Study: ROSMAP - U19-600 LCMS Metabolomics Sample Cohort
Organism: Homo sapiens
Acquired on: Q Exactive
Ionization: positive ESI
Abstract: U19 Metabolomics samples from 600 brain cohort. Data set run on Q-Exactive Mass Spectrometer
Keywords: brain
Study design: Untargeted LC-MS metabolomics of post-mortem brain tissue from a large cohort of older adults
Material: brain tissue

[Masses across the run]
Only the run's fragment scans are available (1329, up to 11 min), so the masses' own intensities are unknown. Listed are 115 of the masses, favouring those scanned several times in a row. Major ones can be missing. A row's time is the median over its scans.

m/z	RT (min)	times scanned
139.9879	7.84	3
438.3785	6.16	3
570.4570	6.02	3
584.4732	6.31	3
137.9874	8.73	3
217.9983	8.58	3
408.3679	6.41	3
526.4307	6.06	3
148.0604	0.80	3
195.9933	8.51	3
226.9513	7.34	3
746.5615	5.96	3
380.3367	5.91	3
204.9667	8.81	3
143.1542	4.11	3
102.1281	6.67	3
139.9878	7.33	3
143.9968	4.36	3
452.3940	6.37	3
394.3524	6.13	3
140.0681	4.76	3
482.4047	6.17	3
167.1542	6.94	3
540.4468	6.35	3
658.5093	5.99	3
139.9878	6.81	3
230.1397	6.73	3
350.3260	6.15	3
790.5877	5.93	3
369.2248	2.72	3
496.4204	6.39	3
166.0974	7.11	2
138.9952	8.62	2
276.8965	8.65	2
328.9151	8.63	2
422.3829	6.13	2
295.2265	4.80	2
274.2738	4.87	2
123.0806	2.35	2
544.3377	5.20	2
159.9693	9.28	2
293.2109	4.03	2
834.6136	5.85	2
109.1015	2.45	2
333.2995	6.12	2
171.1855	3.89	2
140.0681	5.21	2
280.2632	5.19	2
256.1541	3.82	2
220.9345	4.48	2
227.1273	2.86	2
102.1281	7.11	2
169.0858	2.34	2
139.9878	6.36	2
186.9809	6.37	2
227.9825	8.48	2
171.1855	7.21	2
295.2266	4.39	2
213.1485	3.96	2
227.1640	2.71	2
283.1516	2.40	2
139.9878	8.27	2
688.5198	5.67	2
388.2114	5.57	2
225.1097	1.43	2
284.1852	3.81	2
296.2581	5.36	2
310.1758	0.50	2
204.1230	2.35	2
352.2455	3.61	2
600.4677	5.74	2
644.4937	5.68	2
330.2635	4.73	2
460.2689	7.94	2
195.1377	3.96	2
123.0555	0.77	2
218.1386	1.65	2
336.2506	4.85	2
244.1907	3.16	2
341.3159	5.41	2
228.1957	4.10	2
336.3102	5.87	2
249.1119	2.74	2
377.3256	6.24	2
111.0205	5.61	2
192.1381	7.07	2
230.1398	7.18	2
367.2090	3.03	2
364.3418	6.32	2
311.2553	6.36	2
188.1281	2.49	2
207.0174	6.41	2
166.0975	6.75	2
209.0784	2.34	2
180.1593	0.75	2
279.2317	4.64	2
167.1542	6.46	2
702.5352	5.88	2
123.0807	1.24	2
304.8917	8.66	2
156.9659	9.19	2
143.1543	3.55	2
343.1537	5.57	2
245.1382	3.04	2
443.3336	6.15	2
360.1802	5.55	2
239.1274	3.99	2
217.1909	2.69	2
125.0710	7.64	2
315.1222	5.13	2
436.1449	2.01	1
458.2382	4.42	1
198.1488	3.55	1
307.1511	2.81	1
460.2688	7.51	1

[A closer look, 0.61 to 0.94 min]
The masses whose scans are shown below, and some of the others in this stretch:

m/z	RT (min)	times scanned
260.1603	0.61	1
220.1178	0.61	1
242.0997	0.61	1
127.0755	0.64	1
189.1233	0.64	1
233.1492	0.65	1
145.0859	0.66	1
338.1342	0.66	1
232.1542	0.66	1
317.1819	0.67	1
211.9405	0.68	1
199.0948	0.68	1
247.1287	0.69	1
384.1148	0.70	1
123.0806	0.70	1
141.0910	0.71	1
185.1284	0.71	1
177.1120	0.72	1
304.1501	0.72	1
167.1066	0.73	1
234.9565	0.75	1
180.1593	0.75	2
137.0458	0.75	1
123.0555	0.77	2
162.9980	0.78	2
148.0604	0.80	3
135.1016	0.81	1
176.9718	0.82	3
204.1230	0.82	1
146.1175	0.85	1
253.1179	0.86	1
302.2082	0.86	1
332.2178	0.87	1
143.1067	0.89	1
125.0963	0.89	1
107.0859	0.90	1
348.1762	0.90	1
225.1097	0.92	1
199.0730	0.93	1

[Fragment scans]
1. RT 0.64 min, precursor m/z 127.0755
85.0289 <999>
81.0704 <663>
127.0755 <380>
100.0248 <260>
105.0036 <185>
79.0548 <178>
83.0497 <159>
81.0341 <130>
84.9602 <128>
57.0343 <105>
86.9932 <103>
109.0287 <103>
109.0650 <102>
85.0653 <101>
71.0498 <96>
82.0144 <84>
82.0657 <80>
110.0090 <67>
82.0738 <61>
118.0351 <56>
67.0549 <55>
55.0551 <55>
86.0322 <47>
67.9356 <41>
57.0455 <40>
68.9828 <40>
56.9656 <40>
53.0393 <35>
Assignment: Composition C7H11O2+; not identified further. Confidence 1.00.
Assigned peaks: 127.0755 = precursor; 109.0650 = C7H9O+; 85.0653 = C5H9O+; 85.0289 = C4H5O2+; 83.0497 = C5H7O+; 81.0704 = C6H9+; 81.0341 = C5H5O+; 79.0548 = C6H7+; 71.0498 = C4H7O+; 67.0549 = C5H7+; 57.0343 = C3H5O+; 55.0551 = C4H7+

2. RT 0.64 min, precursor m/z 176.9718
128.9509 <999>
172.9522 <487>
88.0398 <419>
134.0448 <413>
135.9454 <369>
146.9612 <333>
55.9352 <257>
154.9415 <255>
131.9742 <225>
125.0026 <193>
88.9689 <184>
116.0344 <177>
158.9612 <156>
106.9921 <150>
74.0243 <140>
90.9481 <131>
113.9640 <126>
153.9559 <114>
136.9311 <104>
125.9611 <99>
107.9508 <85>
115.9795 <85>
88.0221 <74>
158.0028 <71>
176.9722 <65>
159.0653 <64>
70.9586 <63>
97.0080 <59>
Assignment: Likely inorganic or metal-containing ion. Confidence 0.80.

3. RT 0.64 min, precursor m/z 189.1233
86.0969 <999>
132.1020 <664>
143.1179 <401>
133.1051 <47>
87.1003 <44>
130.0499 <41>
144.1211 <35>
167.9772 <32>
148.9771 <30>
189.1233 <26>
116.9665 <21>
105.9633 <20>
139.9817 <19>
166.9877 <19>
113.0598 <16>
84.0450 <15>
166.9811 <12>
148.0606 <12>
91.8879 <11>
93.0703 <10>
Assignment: Likely formula C8H16N2O3 ([M+H]+, ion C8H17N2O3+). Confidence 0.96. Likely class: Carboxylic acids and derivatives.
Assigned peaks: 189.1233 = precursor; 143.1179 = C7H15N2O+; 132.1020 = C6H14NO2+; 130.0499 = C5H8NO3+; 86.0969 = C5H12N+
Structure candidates for C8H16N2O3 [M+H]+, most likely first: Gly-Ile, CCC(C)C(NC(=O)CN)C(=O)O: 0.15; Gly-Leu, CC(C)CC(NC(=O)CN)C(=O)O: 0.12; none of these: 0.73

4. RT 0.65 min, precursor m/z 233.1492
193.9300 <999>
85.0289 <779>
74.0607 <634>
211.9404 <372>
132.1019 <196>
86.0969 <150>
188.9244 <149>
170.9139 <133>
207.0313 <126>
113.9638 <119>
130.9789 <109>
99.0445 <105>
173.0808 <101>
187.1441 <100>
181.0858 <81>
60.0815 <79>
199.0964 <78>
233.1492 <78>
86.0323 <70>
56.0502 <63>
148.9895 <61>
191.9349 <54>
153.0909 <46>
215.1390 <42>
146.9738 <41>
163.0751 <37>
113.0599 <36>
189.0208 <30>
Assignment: Likely formula C10H20N2O4 ([M+H]+, ion C10H21N2O4+).

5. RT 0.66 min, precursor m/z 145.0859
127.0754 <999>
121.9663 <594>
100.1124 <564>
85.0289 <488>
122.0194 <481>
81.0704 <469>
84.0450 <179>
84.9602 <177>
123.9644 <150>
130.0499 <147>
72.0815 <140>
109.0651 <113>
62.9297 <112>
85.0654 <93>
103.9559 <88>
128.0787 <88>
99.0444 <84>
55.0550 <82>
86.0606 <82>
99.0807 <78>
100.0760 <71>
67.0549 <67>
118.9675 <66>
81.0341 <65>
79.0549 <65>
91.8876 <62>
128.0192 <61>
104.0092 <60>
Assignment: Likely formula C7H12O3 ([M+H]+, ion C7H13O3+). Much of the strong signal is not assigned to this ion.

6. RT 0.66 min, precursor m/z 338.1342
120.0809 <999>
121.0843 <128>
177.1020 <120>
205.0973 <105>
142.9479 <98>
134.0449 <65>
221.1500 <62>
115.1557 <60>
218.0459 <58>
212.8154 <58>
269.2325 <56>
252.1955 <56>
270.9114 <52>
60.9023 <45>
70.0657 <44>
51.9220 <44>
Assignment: Likely formula C15H19N3O6 ([M+H]+, ion C15H20N3O6+). Confidence 0.74.
Assigned peaks: 218.0459 = C11H8NO4+; 205.0973 = C11H13N2O2+; 177.1020 = C10H13N2O+; 134.0449 = C4H8NO4+; 120.0809 = C8H10N+; 70.0657 = C4H8N+
Structure candidates for C15H19N3O6 [M+H]+, most likely first: Phe-Gly-Asp, NC(Cc1ccccc1)C(=O)NCC(=O)NC(CC(=O)O)C(=O)O: 0.29; Gly-Phe-Asp, NCC(=O)NC(Cc1ccccc1)C(=O)NC(CC(=O)O)C(=O)O: 0.07; Asp-Gly-Phe, NC(CC(=O)O)C(=O)NCC(=O)NC(Cc1ccccc1)C(=O)O: 0.03; none of these: 0.61

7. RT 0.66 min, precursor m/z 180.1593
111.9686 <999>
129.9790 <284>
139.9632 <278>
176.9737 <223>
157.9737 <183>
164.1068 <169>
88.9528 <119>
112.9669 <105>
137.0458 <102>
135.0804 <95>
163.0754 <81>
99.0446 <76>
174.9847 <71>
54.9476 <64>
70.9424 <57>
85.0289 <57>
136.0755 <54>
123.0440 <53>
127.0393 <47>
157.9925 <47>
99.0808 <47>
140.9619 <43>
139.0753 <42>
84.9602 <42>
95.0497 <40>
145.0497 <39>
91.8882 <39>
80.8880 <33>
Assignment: Likely inorganic or metal-containing ion. This scan alone may not settle the call. Confidence 0.78.

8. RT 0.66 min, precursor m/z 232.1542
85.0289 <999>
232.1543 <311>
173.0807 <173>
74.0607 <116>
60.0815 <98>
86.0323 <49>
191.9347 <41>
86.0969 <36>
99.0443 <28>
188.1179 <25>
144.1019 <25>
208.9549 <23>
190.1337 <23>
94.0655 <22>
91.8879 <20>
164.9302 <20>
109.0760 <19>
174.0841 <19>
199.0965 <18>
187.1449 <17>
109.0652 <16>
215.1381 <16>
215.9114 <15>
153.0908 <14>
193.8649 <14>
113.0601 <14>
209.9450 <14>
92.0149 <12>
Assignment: CAR 4:0, C11H21NO4, [M+H]+; acylcarnitine by its class-specific fragments. The spectrum gives chain length, not branching or attachment site.
Assigned peaks: 232.1543 = precursor; 173.0807 = C8H13O4+; 85.0289 = C4H5O2+; 74.0607 = C3H8NO+; 60.0815 = C3H10N+

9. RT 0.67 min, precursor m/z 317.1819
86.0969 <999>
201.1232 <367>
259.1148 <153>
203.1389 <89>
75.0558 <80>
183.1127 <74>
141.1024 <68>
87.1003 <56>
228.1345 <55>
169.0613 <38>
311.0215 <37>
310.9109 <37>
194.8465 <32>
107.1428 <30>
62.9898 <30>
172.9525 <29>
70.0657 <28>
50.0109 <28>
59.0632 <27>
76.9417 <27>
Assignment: Likely formula C13H24N4O5 ([M+H]+, ion C13H25N4O5+). This scan alone may not settle the call. Confidence 0.86.
Assigned peaks: 228.1345 = C10H18N3O3+; 203.1389 = C9H19N2O3+; 201.1232 = C9H17N2O3+; 183.1127 = C9H15N2O2+; 141.1024 = C7H13N2O+; 86.0969 = C5H12N+; 75.0558 = C2H7N2O+

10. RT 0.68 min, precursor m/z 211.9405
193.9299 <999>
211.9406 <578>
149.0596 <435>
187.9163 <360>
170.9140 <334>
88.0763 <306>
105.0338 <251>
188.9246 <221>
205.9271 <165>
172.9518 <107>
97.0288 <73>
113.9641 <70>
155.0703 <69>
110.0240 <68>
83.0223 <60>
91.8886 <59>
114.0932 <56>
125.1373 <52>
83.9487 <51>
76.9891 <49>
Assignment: Likely inorganic or metal-containing ion. Confidence 0.80.

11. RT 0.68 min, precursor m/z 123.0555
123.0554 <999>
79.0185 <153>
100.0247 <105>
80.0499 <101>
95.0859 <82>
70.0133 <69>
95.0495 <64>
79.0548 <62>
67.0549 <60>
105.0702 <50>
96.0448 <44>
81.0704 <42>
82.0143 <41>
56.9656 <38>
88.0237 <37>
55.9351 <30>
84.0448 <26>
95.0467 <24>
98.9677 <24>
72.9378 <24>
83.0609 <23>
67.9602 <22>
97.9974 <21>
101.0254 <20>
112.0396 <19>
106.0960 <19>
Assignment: Likely Nicotinamide, NC(=O)c1cccnc1 (C6H6N2O, [M+H]+).

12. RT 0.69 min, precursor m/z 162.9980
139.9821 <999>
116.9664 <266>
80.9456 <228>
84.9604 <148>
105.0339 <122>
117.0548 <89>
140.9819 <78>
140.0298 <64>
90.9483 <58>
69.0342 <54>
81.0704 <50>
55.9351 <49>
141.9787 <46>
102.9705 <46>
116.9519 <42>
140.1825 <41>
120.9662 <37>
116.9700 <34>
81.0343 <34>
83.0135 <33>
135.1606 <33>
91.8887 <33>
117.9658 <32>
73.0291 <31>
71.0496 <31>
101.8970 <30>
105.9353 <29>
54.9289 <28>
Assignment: Likely inorganic or metal-containing ion. Confidence 0.80.

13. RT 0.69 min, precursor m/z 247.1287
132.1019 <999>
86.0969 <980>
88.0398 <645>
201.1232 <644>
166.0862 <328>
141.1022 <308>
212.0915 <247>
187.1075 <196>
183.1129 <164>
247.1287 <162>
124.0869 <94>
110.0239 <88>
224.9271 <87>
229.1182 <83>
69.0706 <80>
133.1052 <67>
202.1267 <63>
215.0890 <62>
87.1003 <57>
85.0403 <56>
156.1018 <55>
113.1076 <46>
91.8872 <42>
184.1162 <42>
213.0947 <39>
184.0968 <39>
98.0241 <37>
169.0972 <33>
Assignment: Likely formula C10H18N2O5 ([M+H]+, ion C10H19N2O5+). Confidence 0.97. Likely class: Carboxylic acids and derivatives.
Assigned peaks: 247.1287 = precursor; 229.1182 = C10H17N2O4+; 212.0915 = C10H14NO4+; 201.1232 = C9H17N2O3+; 187.1075 = C8H15N2O3+; 183.1129 = C9H15N2O2+; 166.0862 = C9H12NO2+; 156.1018 = C8H14NO2+; 141.1022 = C7H13N2O+; 132.1019 = C6H14NO2+; 113.1076 = C6H13N2+; 110.0239 = C5H4NO2+; 88.0398 = C3H6NO2+; 86.0969 = C5H12N+; 85.0403 = C3H5N2O+; 69.0706 = C5H9+

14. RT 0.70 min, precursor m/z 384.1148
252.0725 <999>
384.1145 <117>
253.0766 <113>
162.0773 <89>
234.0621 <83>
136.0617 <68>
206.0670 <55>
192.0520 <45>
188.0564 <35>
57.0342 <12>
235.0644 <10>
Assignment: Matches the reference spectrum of S-N6-succinyladenosine. Formula C14H17N5O8, ion [M+H]+, structure O=C(O)CC(Nc1ncnc2c1ncn2C1OC(CO)C(O)C1O)C(=O)O. Regioisomers cannot be ruled out by MS2. Class: Nucleosides, nucleotides, and analogues / Purine nucleosides.
Assigned peaks: 384.1145 = precursor; 192.0520 = C7H6N5O2+; 136.0617 = C5H6N5+ protonated adenine; 57.0342 = C3H5O+

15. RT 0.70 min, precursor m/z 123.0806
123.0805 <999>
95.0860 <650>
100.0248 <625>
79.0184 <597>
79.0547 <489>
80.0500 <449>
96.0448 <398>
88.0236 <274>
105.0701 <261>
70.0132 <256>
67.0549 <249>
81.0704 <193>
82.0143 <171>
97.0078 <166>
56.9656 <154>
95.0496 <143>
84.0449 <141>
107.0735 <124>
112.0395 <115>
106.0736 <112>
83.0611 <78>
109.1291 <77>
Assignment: Likely formula C8H10O ([M+H]+, ion C8H11O+).

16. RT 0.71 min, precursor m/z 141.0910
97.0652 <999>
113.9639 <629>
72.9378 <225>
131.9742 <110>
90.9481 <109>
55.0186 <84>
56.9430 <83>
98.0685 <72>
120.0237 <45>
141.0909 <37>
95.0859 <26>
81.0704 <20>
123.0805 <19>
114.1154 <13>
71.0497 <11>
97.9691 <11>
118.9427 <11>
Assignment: Composition C8H13O2+; not identified further. Possibly formed in the source. Much of the strong signal is not assigned to this ion.

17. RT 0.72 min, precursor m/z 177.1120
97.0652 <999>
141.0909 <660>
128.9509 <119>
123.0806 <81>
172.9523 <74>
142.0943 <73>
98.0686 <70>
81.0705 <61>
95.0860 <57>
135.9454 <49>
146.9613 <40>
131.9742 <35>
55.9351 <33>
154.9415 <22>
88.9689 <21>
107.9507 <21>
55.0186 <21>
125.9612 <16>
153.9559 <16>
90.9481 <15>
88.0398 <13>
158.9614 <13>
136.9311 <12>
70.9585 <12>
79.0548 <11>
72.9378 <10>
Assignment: Likely formula C8H16O4 ([M+H]+, ion C8H17O4+). Confidence 0.96.
Assigned peaks: 141.0909 = C8H13O2+; 123.0806 = C8H11O+; 97.0652 = C6H9O+; 95.0860 = C7H11+; 81.0705 = C6H9+
Structure candidates for C8H16O4 [M+H]+, most likely first: CC(O)C1(O)CCC(O)OC1C (in silico): 0.18; 2,3-Dihydropyrenophorolic acid, CC(O)CCC(O)CCC(=O)O: 0.04; none of these: 0.78

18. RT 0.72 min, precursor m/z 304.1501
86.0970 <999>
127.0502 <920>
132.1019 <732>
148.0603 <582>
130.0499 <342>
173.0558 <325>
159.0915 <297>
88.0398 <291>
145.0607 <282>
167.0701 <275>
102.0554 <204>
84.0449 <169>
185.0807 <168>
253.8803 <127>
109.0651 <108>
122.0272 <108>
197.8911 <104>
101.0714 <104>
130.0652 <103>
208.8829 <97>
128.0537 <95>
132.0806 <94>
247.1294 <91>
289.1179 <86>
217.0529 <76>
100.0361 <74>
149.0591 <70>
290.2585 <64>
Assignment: Likely formula C12H21N3O6 ([M+H]+, ion C12H22N3O6+). Confidence 0.98.
Assigned peaks: 247.1294 = C10H19N2O5+; 185.0807 = C9H13O4+; 173.0558 = C6H9N2O4+; 167.0701 = C9H11O3+; 159.0915 = C10H11N2+; 149.0591 = C9H9O2+; 148.0603 = C5H10NO4+; 145.0607 = C5H9N2O3+; 132.1019 = C6H14NO2+; 132.0806 = C9H10N+; 130.0652 = C9H8N+; 130.0499 = C5H8NO3+; 127.0502 = C5H7N2O2+; 109.0651 = C7H9O+; 102.0554 = C4H8NO2+; 101.0714 = C4H9N2O+; 88.0398 = C3H6NO2+; 86.0970 = C5H12N+; 84.0449 = C4H6NO+
Structure candidates for C12H21N3O6 [M+H]+, most likely first: Gly-Asp-Ile, CCC(C)C(NC(=O)C(CC(=O)O)NC(=O)CN)C(=O)O: 0.11; Gly-Asp-Leu, CC(C)CC(NC(=O)C(CC(=O)O)NC(=O)CN)C(=O)O: 0.07; none of these: 0.82

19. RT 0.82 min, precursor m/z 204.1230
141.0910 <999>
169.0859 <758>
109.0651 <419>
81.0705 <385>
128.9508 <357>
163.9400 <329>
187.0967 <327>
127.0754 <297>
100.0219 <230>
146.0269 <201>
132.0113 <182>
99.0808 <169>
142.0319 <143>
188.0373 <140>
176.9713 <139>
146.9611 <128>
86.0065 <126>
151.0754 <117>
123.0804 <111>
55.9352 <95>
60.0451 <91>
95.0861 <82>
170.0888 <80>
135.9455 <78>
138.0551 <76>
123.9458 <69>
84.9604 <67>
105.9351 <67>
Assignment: Likely formula C9H14O4 ([M+NH4]+, ion C9H18NO4+). Confidence 0.98.
Assigned peaks: 187.0967 = C9H15O4+; 169.0859 = C9H13O3+; 151.0754 = C9H11O2+; 141.0910 = C8H13O2+; 127.0754 = C7H11O2+; 123.0804 = C8H11O+; 109.0651 = C7H9O+; 99.0808 = C6H11O+; 95.0861 = C7H11+; 81.0705 = C6H9+
Structure candidates for C9H14O4 [M+NH4]+, most likely first: 1,1-Cyclopentanediacetic acid, O=C(O)CC1(CC(=O)O)CCCC1: 0.40; 3-(2,2-dimethyl-5-oxooxolan-3-yl)propanoic acid, CC1(C)OC(=O)CC1CCC(=O)O: 0.04; none of these: 0.56

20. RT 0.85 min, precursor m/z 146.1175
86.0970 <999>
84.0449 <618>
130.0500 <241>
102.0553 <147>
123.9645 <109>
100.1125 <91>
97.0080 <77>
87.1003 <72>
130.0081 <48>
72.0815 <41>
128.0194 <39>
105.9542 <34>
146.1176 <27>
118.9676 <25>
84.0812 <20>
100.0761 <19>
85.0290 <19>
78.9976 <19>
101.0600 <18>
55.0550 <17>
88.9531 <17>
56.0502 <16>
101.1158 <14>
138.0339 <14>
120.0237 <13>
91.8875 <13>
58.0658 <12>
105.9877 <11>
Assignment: Composition C7H16NO2+; not identified further. Confidence 1.00.
Assigned peaks: 146.1176 = precursor; 102.0553 = C4H8NO2+; 100.1125 = C6H14N+; 86.0970 = C5H12N+; 84.0449 = C4H6NO+; 72.0815 = C4H10N+

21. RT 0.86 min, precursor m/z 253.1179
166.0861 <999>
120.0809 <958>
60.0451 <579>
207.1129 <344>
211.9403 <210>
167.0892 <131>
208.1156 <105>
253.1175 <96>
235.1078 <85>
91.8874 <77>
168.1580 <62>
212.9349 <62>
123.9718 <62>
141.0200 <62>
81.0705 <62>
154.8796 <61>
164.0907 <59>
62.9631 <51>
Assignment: [M+H]+ of C12H16N2O4: Ser-phe, NC(CO)C(=O)NC(Cc1ccccc1)C(=O)O, or an isomer much like it. Confidence 0.91. Likely class: Carboxylic acids and derivatives.
Assigned peaks: 253.1175 = precursor; 235.1078 = C12H15N2O3+; 207.1129 = C11H15N2O2+; 166.0861 = C9H12NO2+; 120.0809 = C8H10N+; 81.0705 = C6H9+; 60.0451 = C2H6NO+

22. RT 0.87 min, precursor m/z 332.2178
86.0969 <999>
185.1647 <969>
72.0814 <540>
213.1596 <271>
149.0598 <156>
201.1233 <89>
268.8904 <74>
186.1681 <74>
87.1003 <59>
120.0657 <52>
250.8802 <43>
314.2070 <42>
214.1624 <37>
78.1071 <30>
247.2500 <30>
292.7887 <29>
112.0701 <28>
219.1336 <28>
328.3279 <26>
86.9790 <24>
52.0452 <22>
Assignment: Likely formula C15H29N3O5 ([M+H]+, ion C15H30N3O5+). Confidence 0.97.
Assigned peaks: 213.1596 = C11H21N2O2+; 201.1233 = C9H17N2O3+; 185.1647 = C10H21N2O+; 149.0598 = C9H9O2+; 120.0657 = C4H10NO3+; 86.0969 = C5H12N+; 72.0814 = C4H10N+
Structure candidates for C15H29N3O5 [M+H]+, most likely first: Leu-Val-Thr, CC(C)CC(N)C(=O)NC(C(=O)NC(C(=O)O)C(C)O)C(C)C: 0.09; Ile-Val-Thr, CCC(C)C(N)C(=O)NC(C(=O)NC(C(=O)O)C(C)O)C(C)C: 0.03; none of these: 0.88

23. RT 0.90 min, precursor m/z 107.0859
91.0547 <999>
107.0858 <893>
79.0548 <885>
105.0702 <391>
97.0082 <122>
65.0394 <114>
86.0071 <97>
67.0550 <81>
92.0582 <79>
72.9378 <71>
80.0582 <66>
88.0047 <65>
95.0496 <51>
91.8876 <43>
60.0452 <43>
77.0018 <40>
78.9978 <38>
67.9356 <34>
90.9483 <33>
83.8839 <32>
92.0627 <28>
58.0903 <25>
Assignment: Composition C8H11+; not identified further. Confidence 1.00.
Assigned peaks: 107.0858 = precursor; 91.0547 = C7H7+; 79.0548 = C6H7+; 67.0550 = C5H7+; 65.0394 = C5H5+
Structure candidates for C8H12O [M+H-H2O]+, most likely first: 2,5-dimethylcyclohexa-2,4-dien-1-ol, CC1=CC=C(C)C(O)C1: 0.07; 1,5-dimethylcyclohexa-2,4-dien-1-ol, CC1=CC=CC(C)(O)C1: 0.06; 1,4-dimethylcyclohexa-2,4-dien-1-ol, CC1=CCC(C)(O)C=C1: 0.05; none of these: 0.82

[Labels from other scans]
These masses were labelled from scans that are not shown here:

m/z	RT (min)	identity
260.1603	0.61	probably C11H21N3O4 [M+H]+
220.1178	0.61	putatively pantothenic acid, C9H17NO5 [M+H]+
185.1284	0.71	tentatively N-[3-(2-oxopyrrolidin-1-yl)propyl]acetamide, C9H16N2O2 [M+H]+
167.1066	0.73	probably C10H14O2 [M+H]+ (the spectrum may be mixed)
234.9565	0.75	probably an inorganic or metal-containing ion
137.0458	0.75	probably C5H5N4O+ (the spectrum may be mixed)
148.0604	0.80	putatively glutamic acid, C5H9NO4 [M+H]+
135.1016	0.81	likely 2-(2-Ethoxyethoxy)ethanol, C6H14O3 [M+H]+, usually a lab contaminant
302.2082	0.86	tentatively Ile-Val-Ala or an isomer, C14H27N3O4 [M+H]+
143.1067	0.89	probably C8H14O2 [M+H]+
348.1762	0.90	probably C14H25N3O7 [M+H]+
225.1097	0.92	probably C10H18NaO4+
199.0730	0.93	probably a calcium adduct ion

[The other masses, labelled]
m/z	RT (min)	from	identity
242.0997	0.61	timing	probably [M+Na]+ of the molecule that gives 220.1178 (putatively pantothenic acid)
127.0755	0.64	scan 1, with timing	probably [M+H-H2O]+ of the molecule that gives 145.0859 (C7H12O3)
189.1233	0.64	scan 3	probably C8H16N2O3 [M+H]+
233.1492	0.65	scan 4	probably C10H20N2O4 [M+H]+
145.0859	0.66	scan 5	probably C7H12O3 [M+H]+ (the spectrum may be mixed)
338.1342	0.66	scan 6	probably C15H19N3O6 [M+H]+
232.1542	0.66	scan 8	CAR 4:0, C11H21NO4 [M+H]+
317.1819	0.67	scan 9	probably C13H24N4O5 [M+H]+
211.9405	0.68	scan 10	probably an inorganic or metal-containing ion
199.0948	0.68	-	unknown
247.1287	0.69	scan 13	probably C10H18N2O5 [M+H]+
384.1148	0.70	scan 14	putatively S-N6-succinyladenosine, C14H17N5O8 [M+H]+
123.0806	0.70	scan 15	probably C8H10O [M+H]+
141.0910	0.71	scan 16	probably C8H13O2+ (the spectrum may be mixed)
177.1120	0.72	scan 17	probably C8H16O4 [M+H]+
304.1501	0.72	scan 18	probably C12H21N3O6 [M+H]+
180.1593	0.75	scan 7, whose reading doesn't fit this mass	unknown
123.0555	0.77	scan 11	likely Nicotinamide, C6H6N2O [M+H]+
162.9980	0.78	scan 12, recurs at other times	probably an inorganic or metal-containing ion (perhaps background, or a peak's tail)
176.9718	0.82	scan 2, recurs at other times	probably an inorganic or metal-containing ion (perhaps background, or a peak's tail)
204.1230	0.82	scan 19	probably C9H14O4 [M+NH4]+
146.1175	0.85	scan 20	C7H16NO2+
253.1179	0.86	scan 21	Ser-phe or an isomer, C12H16N2O4 [M+H]+
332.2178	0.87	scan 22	probably C15H29N3O5 [M+H]+
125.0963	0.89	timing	probably [M+H-H2O]+ of the molecule that gives 143.1067 (C8H14O2)
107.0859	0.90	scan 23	C8H11+

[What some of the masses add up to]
- At 0.61 min, 2 masses probably come from one molecule, putatively pantothenic acid (C9H17NO5): 220.1178 [M+H]+ and 242.0997 [M+Na]+.
- At 0.66 min, 2 masses probably come from one molecule, C7H12O3: 145.0859 [M+H]+ and 127.0755 [M+H-H2O]+.
- At 0.89 min, 2 masses probably come from one molecule, C8H14O2: 143.1067 [M+H]+ and 125.0963 [M+H-H2O]+.